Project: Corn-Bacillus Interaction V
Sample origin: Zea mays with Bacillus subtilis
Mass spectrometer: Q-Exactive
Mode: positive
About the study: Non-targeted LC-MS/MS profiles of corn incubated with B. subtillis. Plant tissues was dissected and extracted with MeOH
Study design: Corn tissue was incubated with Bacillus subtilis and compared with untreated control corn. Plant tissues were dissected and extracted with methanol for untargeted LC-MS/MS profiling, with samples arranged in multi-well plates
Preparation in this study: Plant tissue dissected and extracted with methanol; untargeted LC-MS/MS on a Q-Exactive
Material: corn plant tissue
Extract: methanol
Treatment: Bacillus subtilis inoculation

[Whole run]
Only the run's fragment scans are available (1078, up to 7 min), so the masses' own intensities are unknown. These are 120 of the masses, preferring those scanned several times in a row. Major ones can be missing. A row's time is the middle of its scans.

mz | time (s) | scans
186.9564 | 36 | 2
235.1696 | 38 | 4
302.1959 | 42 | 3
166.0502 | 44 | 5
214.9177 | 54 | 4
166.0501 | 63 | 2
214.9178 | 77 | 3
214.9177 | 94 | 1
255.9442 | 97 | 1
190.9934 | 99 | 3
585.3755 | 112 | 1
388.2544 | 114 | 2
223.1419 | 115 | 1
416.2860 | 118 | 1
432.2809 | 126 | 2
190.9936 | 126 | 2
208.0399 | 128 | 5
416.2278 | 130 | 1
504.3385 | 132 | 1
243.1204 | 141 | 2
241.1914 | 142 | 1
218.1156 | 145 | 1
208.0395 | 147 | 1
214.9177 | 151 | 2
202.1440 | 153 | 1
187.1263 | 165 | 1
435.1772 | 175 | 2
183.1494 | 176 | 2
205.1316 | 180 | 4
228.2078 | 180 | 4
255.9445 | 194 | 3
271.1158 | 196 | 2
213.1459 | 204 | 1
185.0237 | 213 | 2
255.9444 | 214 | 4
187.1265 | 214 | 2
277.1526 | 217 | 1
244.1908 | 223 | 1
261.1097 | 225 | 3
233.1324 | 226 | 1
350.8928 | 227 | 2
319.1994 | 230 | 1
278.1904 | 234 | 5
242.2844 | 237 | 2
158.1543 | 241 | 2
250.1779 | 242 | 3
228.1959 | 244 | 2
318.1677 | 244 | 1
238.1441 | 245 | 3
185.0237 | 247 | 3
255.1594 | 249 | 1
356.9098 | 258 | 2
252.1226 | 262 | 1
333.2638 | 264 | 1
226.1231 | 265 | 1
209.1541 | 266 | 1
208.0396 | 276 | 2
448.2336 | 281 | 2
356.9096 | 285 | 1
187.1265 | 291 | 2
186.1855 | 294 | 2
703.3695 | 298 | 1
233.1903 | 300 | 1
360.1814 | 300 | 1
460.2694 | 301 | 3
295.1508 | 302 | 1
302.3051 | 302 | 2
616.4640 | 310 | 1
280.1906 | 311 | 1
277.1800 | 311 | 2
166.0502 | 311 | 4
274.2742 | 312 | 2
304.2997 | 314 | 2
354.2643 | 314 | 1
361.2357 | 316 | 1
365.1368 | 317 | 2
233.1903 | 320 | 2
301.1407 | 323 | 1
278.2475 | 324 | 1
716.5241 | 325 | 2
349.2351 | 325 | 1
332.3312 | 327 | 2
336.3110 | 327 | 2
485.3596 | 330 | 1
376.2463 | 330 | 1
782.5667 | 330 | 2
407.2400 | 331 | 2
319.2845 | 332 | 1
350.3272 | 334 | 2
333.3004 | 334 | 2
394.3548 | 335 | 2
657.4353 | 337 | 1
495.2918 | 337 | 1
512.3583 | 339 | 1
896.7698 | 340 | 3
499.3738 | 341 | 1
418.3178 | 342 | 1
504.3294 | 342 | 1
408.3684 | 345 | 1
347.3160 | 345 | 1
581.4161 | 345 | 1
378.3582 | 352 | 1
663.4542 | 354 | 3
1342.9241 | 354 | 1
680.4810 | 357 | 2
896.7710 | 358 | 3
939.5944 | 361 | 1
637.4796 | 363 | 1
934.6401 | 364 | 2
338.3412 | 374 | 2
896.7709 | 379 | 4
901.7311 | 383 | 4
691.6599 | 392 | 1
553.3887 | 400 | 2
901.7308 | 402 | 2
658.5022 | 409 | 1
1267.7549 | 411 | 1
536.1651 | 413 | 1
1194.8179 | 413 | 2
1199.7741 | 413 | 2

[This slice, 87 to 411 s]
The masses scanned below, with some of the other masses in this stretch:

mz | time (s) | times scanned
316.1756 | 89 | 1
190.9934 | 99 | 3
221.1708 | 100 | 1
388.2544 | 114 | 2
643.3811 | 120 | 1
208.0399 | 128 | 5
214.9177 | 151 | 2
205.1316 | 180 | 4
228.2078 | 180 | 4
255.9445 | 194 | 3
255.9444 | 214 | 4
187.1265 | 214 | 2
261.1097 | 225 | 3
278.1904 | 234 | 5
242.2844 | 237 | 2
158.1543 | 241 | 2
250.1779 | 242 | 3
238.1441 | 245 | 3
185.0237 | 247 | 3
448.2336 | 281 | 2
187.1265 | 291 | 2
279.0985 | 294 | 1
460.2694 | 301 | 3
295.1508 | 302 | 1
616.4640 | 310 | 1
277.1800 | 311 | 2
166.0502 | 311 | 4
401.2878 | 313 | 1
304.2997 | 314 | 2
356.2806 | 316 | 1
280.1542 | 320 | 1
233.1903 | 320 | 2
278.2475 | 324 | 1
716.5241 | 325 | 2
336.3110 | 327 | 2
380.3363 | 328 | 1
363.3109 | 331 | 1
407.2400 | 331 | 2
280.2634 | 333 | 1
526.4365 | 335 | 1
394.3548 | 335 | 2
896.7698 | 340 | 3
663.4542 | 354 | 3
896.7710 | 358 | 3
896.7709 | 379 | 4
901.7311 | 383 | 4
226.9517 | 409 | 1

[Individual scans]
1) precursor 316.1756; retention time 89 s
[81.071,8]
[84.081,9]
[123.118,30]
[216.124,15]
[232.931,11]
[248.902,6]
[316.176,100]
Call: Ion formula probably C15H26NO6+. A better scan would help confirm this.

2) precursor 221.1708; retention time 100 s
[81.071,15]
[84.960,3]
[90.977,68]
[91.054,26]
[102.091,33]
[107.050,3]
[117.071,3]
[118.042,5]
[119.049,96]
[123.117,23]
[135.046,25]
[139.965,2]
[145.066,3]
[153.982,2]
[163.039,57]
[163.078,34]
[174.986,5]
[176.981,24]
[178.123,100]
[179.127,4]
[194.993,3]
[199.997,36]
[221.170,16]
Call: Unknown.

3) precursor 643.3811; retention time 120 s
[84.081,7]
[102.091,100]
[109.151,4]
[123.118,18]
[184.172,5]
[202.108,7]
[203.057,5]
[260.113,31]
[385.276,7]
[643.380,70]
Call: Not annotated.

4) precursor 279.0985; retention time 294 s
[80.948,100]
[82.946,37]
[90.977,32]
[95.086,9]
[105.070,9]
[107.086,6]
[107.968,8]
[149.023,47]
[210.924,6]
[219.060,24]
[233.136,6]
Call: Unassigned.

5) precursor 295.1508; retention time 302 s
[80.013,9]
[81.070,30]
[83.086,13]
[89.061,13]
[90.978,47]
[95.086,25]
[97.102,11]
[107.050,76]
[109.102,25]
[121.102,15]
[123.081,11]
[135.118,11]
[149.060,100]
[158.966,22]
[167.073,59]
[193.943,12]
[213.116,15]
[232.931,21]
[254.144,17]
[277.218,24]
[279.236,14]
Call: No annotation.

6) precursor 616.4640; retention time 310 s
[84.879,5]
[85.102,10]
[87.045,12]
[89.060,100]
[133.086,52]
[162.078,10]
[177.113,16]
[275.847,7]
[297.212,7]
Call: Tentatively CCCCCCCCCCOCCOCCOCCOCCOCCOCCOCCOCCOCCOCCO or a related isomer (C30H62O11, [M+NH4]+). Class: Organooxygen compounds.
Peak formulas, by exact mass:
  133.086 = C6H13O3+
  89.060 = C4H9O2+
  87.045 = C4H7O2+
  85.102 = C6H13+

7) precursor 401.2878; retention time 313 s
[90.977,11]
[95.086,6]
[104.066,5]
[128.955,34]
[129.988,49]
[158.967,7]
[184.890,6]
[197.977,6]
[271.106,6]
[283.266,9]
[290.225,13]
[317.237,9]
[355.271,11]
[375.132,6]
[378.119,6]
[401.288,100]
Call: The ion is C20H42NaO6+. This ion alone may not settle the call.

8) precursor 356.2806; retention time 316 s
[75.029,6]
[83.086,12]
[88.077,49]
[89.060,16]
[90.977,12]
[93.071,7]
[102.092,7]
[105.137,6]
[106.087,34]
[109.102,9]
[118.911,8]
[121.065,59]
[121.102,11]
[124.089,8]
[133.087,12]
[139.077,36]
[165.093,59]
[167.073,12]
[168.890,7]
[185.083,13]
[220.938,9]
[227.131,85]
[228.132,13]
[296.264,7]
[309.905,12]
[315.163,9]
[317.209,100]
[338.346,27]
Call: The ion is C20H38NO4+.

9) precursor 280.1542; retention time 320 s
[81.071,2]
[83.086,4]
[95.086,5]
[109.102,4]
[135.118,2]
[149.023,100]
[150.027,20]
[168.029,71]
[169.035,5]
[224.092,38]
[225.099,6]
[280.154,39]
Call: Ion formula probably C15H22NO4+.
Peak formulas, by exact mass:
  280.154 = C15H22NO4+ precursor
  224.092 = C11H14NO4+ (loss of C4H8)
  168.029 = C7H6NO4+
  149.023 = C8H5O3+
  95.086 = C7H11+
  83.086 = C6H11+

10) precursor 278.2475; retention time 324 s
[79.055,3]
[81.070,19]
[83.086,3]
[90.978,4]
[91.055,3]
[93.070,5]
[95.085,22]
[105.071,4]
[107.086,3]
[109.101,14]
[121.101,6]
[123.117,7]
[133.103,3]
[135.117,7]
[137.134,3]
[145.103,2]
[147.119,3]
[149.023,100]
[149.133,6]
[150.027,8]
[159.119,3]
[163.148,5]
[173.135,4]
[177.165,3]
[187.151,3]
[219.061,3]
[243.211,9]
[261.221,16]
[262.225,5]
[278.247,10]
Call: Ion formula probably C18H32NO+. Much of the strong signal is not assigned to this ion.

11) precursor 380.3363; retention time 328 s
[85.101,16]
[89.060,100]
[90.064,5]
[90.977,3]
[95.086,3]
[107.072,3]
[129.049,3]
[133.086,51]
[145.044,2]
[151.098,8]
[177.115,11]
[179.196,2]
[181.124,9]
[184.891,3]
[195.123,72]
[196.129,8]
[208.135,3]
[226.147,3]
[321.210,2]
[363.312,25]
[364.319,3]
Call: Tentatively 3,6,9,12-Tetraoxatetracosan-1-ol, CCCCCCCCCCCCOCCOCCOCCOCCO or a related isomer (C20H42O5, [M+NH4]+). Class: Organooxygen compounds.
Peak formulas, by exact mass:
  363.312 = C20H43O5+ (loss of NH3)
  195.123 = C8H19O5+
  85.101 = C6H13+

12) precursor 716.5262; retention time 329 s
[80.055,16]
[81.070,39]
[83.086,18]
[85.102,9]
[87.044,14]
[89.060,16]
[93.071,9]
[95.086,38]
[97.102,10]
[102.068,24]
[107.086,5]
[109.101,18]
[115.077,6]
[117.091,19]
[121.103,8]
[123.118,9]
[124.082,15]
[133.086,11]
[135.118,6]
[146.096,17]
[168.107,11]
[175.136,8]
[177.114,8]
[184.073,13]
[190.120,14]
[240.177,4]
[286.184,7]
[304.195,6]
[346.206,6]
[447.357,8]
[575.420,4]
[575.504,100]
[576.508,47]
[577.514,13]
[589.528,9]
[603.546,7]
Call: Ion formula probably C39H75NO8P+. Class: Glycerophospholipids. A better scan would help confirm this.
Peak formulas, by exact mass:
  575.504 = C37H67O4+
  184.073 = C5H15NO4P+
  146.096 = C10H12N+
  117.091 = C6H13O2+
  109.101 = C8H13+
  107.086 = C8H11+
  97.102 = C7H13+
  95.086 = C7H11+
  93.071 = C7H9+
  87.044 = C4H7O2+
  85.102 = C6H13+
  83.086 = C6H11+
  81.070 = C6H9+

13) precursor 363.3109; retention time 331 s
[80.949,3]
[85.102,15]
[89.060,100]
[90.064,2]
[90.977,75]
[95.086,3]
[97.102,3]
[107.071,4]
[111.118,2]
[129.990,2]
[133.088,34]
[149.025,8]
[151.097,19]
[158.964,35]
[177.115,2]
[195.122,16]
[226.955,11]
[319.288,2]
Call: Elutes with scan 11, and the two masses fit one molecule, C20H42O5, as [M+NH4]+ there and [M+H]+ here. So this ion is probably C20H43O5+.

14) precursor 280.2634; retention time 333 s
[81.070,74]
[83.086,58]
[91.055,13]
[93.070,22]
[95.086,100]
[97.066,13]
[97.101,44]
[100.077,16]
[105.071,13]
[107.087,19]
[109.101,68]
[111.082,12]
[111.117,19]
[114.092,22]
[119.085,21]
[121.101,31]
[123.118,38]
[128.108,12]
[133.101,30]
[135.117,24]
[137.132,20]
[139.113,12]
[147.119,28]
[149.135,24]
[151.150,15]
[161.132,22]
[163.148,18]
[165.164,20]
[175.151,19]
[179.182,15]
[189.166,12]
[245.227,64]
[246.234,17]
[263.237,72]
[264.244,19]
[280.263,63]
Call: Likely the lipid FA 18:2 amide (C18H33NO, [M+H]+).
Peak formulas, by exact mass:
  280.263 = C18H34NO+ precursor
  263.237 = C18H31O+ (loss of NH3)
  246.234 = C18H30+•
  245.227 = C18H29+ (loss of H2O + NH3)
  165.164 = C12H21+
  163.148 = C12H19+
  137.132 = C10H17+
  135.117 = C10H15+
  133.101 = C10H13+
  121.101 = C9H13+
  119.085 = C9H11+
  114.092 = C6H12NO+
  111.117 = C8H15+
  109.101 = C8H13+
  100.077 = C5H10NO+
  97.101 = C7H13+
  95.086 = C7H11+
  93.070 = C7H9+
  91.055 = C7H7+
  83.086 = C6H11+
  81.070 = C6H9+

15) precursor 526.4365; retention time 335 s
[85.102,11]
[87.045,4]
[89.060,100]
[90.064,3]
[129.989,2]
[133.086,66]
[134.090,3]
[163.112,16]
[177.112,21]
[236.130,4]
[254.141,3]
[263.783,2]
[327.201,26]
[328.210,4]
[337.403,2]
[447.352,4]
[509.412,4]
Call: Unknown.

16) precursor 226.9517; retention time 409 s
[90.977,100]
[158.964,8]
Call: Reads as salt cluster ion.

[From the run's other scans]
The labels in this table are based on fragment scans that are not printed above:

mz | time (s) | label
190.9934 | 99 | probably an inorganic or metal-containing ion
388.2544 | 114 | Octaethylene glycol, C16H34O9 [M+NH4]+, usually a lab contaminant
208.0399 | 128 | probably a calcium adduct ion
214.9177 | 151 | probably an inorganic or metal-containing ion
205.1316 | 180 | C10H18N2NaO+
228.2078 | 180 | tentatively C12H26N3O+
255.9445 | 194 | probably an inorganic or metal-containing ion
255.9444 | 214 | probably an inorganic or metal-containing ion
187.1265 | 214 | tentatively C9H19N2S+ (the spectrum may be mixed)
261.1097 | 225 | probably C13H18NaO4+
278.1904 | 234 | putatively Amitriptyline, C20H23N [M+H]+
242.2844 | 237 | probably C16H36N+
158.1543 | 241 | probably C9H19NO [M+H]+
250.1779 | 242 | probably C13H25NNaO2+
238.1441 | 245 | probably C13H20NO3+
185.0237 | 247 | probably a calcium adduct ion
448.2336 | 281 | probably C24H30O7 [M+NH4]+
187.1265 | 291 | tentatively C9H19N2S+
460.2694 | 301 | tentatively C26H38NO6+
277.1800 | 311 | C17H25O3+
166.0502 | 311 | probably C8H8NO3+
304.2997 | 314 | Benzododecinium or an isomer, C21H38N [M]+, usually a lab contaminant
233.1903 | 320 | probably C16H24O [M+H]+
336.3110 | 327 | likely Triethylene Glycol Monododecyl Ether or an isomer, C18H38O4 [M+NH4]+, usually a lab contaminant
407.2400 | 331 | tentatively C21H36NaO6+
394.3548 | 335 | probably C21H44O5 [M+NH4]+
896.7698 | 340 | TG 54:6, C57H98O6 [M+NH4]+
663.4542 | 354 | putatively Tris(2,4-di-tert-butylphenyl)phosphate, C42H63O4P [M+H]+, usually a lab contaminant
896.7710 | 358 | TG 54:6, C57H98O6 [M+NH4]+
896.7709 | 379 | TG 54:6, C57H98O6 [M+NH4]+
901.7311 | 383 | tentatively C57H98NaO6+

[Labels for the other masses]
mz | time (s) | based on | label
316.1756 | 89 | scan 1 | tentatively C15H26NO6+
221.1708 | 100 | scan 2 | no label
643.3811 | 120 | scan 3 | no label
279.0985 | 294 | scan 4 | no label
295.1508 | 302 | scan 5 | no label
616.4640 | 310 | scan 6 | tentatively CCCCCCCCCCOCCOCCOCCOCCOCCOCCOCCOCCOCCOCCO or an isomer, C30H62O11 [M+NH4]+, usually a lab contaminant
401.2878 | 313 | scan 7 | probably C20H42NaO6+
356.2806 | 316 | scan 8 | probably C20H38NO4+
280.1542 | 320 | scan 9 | tentatively C15H22NO4+
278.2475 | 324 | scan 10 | tentatively C18H32NO+ (the spectrum may be mixed)
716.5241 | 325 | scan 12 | tentatively C39H75NO8P+
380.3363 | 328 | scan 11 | tentatively 3,6,9,12-Tetraoxatetracosan-1-ol or an isomer, C20H42O5 [M+NH4]+, usually a lab contaminant
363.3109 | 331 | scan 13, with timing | probably [M+H]+ of the molecule that gives 380.3363 (tentatively 3,6,9,12-Tetraoxatetracosan-1-ol or an isomer), usually a lab contaminant
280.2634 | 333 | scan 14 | likely FA 18:2 amide, C18H33NO [M+H]+
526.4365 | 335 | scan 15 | no label
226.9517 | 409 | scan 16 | probably a salt cluster ion

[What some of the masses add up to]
- At 328 s, 2 masses probably come from one molecule, tentatively 3,6,9,12-Tetraoxatetracosan-1-ol or an isomer (C20H42O5), usually a lab contaminant: 380.3363 [M+NH4]+ and 363.3109 [M+H]+.